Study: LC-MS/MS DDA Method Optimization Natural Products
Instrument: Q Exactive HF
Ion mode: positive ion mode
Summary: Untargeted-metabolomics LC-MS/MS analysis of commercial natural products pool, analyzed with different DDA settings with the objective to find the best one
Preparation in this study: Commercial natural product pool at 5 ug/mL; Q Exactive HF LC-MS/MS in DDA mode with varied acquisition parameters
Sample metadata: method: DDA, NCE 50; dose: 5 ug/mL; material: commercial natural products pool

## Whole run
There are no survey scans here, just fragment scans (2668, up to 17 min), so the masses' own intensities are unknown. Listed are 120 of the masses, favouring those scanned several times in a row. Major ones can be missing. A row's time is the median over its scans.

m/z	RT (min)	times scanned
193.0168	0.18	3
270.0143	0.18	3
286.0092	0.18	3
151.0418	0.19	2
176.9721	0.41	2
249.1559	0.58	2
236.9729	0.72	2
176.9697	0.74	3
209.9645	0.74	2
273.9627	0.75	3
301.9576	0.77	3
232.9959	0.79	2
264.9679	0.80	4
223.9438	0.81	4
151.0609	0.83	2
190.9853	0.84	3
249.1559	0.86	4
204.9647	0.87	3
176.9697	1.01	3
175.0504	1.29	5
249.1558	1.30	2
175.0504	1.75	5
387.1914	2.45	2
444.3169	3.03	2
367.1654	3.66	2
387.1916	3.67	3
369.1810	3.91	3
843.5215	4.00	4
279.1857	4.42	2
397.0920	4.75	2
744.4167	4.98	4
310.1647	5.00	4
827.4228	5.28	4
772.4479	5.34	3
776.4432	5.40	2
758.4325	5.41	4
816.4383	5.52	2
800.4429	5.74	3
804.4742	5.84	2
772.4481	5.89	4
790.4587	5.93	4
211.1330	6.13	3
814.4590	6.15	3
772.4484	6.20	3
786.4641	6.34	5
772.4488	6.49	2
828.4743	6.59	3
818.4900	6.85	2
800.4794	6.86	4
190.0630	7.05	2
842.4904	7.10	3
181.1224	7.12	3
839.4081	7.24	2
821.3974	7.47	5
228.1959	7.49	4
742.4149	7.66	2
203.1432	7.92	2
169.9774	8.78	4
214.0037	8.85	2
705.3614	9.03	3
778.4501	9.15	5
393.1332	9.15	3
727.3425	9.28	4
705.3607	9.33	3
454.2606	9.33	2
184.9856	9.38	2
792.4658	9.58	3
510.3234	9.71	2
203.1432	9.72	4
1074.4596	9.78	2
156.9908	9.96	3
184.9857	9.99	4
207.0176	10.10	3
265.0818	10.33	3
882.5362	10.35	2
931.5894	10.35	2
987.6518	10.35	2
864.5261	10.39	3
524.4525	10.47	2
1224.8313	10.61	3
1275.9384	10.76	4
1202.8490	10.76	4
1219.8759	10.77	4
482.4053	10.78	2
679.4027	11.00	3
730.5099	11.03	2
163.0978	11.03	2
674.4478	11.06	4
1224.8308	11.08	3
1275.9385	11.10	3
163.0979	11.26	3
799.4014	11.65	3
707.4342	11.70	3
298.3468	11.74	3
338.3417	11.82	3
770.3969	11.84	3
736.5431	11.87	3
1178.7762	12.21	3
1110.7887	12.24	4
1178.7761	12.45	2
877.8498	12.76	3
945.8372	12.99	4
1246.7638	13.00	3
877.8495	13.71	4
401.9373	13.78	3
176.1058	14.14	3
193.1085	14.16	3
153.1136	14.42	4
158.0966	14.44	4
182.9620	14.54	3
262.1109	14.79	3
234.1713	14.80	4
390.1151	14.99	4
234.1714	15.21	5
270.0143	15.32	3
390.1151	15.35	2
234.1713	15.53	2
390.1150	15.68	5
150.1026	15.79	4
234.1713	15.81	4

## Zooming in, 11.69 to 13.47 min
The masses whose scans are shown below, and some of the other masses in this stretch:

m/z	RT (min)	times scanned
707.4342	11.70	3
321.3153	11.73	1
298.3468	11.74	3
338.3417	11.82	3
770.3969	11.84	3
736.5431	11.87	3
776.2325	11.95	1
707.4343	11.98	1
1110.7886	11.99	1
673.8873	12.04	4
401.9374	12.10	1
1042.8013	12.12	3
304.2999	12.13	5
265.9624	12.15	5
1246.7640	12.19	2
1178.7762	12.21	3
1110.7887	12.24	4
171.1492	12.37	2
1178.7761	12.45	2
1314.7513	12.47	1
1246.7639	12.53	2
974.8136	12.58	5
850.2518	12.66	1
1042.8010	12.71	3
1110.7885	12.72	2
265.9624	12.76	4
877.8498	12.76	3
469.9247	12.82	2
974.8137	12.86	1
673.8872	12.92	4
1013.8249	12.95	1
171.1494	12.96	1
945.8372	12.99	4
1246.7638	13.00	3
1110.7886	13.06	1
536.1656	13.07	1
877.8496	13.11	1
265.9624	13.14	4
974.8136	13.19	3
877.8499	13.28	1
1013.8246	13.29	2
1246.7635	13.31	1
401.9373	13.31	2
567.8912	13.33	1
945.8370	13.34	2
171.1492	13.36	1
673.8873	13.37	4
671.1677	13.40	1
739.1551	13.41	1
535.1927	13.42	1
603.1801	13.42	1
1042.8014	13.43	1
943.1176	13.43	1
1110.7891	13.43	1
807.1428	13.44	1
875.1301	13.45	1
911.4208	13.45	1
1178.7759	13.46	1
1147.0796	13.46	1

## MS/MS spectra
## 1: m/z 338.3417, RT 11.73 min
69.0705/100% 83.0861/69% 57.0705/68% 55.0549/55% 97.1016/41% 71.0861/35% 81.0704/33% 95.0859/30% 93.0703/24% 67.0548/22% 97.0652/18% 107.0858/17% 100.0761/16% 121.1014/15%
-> Lipid FA 22:1 amide (C22H43NO, [M+H]+), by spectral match. The chain is known only by its carbons and double bonds. Class: fatty acid amide.
Peak formulas, by exact mass:
55.0549 = C4H7+
57.0705 = C4H9+
67.0548 = C5H7+
69.0705 = C5H9+
71.0861 = C5H11+
81.0704 = C6H9+
83.0861 = C6H11+
93.0703 = C7H9+
95.0859 = C7H11+
97.0652 = C6H9O+
97.1016 = C7H13+
100.0761 = C5H10NO+
107.0858 = C8H11+
121.1014 = C9H13+

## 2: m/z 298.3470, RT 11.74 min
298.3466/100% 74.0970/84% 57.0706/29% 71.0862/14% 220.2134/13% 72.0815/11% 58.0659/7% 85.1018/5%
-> Ion formula C20H44N+; adduct and structure open. (p = 1.00). Class: Organonitrogen compounds.
Peak formulas, by exact mass:
57.0706 = C4H9+
58.0659 = C3H8N+
71.0862 = C5H11+
72.0815 = C4H10N+
74.0970 = C4H12N+
85.1018 = C6H13+
298.3466 = C20H44N+ precursor

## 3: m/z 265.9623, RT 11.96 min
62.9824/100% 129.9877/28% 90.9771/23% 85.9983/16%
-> Likely inorganic or metal-containing ion. (p = 0.80)

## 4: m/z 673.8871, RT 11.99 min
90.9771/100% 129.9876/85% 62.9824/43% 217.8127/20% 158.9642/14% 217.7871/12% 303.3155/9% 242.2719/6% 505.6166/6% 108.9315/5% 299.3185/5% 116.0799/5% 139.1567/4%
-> Likely inorganic or metal-containing ion. (p = 0.80)

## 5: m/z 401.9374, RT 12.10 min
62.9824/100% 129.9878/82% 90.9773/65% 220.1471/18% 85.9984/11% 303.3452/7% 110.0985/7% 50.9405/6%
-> Likely inorganic or metal-containing ion. (p = 0.80)

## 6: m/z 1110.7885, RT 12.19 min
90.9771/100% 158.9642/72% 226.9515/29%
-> Likely salt cluster ion. (p = 0.89)

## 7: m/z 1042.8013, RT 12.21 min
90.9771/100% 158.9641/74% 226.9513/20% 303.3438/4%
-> Likely salt cluster ion. (p = 0.68)

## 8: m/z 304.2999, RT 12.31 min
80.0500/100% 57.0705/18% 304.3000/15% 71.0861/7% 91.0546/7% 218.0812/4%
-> [M]+ of C21H38N; a weak lead is Benzododecinium, CCCCCCCCCCCC[N+](C)(C)Cc1ccccc1 or something close to it. (p = 0.60).
Peak formulas, by exact mass:
57.0705 = C4H9+
71.0861 = C5H11+
80.0500 = C5H6N+
91.0546 = C7H7+
304.3000 = C21H38N+ precursor

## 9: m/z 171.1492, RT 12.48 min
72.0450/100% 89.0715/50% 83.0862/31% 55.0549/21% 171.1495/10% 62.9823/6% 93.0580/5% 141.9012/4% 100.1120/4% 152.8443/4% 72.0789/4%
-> Ion C9H19N2O+, likely [M+H]+ of C9H18N2O; structure open. (p = 0.88).
Candidates for C9H18N2O [M+H]+, with the chance of each:
3-Cyclohexyl-1,1-dimethylurea, CN(C)C(=O)NC1CCCCC1: 0.15
something else: 0.85
Peak formulas, by exact mass:
55.0549 = C4H7+
72.0450 = C3H6NO+
83.0862 = C6H11+
89.0715 = C3H9N2O+
100.1120 = C6H14N+
171.1495 = C9H19N2O+ precursor

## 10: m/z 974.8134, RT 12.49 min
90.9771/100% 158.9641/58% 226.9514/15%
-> Likely salt cluster ion. (p = 0.79)

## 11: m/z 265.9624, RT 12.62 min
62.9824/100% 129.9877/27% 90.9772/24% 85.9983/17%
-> Likely inorganic or metal-containing ion. (p = 0.80)

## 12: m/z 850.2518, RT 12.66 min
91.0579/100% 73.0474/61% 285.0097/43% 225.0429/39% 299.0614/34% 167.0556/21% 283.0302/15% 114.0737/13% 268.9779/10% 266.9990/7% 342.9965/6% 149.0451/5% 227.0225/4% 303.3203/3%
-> Likely siloxane background ion. (p = 0.95)

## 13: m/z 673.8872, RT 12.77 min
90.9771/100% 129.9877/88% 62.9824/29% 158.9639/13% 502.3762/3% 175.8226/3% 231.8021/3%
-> Likely inorganic or metal-containing ion. (p = 0.80)

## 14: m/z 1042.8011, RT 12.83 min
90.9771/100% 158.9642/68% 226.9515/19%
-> Likely salt cluster ion. (p = 0.68)

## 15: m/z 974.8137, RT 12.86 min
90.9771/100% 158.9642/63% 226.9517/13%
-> Likely salt cluster ion. (p = 0.79)

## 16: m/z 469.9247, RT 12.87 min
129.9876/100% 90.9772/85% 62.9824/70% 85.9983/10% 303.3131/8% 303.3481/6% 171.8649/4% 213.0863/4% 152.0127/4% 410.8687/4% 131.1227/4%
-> Likely inorganic or metal-containing ion. (p = 0.80)

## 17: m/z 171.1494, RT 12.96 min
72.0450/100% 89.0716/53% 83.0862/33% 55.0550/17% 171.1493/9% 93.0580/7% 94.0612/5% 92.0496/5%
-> Ion C9H19N2O+, likely [M+H]+ of C9H18N2O; structure open. (p = 0.89).
Candidates for C9H18N2O [M+H]+, with the chance of each:
3-Cyclohexyl-1,1-dimethylurea, CN(C)C(=O)NC1CCCCC1: 0.15
something else: 0.85
Peak formulas, by exact mass:
55.0550 = C4H7+
72.0450 = C3H6NO+
83.0862 = C6H11+
89.0716 = C3H9N2O+
92.0496 = C6H6N+
171.1493 = C9H19N2O+ precursor

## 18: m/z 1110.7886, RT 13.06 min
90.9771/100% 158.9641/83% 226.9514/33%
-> Likely salt cluster ion. This scan alone may not settle the call. (p = 0.88)

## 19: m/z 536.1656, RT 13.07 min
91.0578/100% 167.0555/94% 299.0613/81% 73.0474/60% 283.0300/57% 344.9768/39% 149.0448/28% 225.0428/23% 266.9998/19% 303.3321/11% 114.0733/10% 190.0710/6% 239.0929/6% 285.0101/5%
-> Likely siloxane background ion. This scan alone may not settle the call. (p = 0.93)

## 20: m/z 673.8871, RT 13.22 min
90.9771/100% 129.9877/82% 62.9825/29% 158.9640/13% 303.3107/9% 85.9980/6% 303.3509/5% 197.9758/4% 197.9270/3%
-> Likely inorganic or metal-containing ion. (p = 0.80)

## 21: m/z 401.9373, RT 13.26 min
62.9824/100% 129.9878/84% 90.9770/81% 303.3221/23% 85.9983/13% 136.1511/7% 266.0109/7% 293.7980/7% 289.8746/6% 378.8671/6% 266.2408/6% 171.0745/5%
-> Likely inorganic or metal-containing ion. (p = 0.80)

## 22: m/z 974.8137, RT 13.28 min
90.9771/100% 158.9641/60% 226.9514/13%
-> Likely salt cluster ion. (p = 0.79)

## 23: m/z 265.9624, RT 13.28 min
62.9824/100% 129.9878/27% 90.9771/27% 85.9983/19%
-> Likely inorganic or metal-containing ion. (p = 0.80)

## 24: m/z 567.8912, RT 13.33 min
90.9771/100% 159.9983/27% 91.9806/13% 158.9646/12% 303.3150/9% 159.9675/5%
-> Likely inorganic or metal-containing ion. (p = 0.80)

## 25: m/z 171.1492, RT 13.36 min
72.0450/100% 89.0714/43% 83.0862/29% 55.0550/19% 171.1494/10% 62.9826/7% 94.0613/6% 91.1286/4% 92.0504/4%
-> Ion C9H19N2O+, likely [M+H]+ of C9H18N2O; structure open. (p = 0.88).
Candidates for C9H18N2O [M+H]+, with the chance of each:
3-Cyclohexyl-1,1-dimethylurea, CN(C)C(=O)NC1CCCCC1: 0.15
something else: 0.85
Peak formulas, by exact mass:
55.0550 = C4H7+
72.0450 = C3H6NO+
83.0862 = C6H11+
89.0714 = C3H9N2O+
171.1494 = C9H19N2O+ precursor

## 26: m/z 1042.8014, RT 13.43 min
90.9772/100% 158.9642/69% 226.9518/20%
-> Likely salt cluster ion. (p = 0.68)

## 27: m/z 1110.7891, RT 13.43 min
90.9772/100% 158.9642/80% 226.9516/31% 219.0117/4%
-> Likely salt cluster ion. (p = 0.89)

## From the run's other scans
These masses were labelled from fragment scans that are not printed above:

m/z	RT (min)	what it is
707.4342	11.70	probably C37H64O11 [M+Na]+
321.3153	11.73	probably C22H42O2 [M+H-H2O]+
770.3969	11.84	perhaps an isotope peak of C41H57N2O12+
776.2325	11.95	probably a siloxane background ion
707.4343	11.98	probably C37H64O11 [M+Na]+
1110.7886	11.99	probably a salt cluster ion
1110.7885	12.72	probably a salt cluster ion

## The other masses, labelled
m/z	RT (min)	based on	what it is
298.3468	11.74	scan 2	C20H44N+
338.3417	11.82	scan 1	putatively FA 22:1 amide, C22H43NO [M+H]+, usually a lab contaminant
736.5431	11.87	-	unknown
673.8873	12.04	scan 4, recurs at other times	probably an inorganic or metal-containing ion (perhaps background, or a peak's tail)
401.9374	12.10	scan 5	probably an inorganic or metal-containing ion
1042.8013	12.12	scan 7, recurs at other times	probably a salt cluster ion (perhaps background, or a peak's tail)
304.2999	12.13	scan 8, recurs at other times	tentatively Benzododecinium or an isomer, C21H38N [M]+, usually a lab contaminant (perhaps background, or a peak's tail)
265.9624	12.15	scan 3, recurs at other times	probably an inorganic or metal-containing ion (perhaps background, or a peak's tail)
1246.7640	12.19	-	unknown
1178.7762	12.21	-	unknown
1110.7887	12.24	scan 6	probably a salt cluster ion
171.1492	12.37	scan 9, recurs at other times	probably C9H18N2O [M+H]+ (perhaps background, or a peak's tail)
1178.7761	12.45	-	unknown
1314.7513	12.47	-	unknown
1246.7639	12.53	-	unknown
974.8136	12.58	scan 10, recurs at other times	probably a salt cluster ion (perhaps background, or a peak's tail)
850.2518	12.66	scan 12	probably a siloxane background ion
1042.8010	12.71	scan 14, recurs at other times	probably a salt cluster ion (perhaps background, or a peak's tail)
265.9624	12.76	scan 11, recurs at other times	probably an inorganic or metal-containing ion (perhaps background, or a peak's tail)
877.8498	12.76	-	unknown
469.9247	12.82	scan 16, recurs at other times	probably an inorganic or metal-containing ion (perhaps background, or a peak's tail)
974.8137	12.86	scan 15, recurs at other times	probably a salt cluster ion (perhaps background, or a peak's tail)
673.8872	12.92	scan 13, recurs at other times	probably an inorganic or metal-containing ion (perhaps background, or a peak's tail)
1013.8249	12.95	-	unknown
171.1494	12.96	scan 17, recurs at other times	probably C9H18N2O [M+H]+ (perhaps background, or a peak's tail)
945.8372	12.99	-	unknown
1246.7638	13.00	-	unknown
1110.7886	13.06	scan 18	probably a salt cluster ion
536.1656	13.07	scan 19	probably a siloxane background ion
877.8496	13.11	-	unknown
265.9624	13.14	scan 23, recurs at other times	probably an inorganic or metal-containing ion (perhaps background, or a peak's tail)
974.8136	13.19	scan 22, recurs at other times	probably a salt cluster ion (perhaps background, or a peak's tail)
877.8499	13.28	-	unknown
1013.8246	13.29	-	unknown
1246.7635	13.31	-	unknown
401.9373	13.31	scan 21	probably an inorganic or metal-containing ion
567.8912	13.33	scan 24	probably an inorganic or metal-containing ion
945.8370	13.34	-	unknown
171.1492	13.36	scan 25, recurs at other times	probably C9H18N2O [M+H]+ (perhaps background, or a peak's tail)
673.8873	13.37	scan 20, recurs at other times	probably an inorganic or metal-containing ion (perhaps background, or a peak's tail)
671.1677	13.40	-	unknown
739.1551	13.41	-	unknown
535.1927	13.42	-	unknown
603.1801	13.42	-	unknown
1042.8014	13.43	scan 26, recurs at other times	probably a salt cluster ion (perhaps background, or a peak's tail)
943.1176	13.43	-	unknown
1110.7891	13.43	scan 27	probably a salt cluster ion
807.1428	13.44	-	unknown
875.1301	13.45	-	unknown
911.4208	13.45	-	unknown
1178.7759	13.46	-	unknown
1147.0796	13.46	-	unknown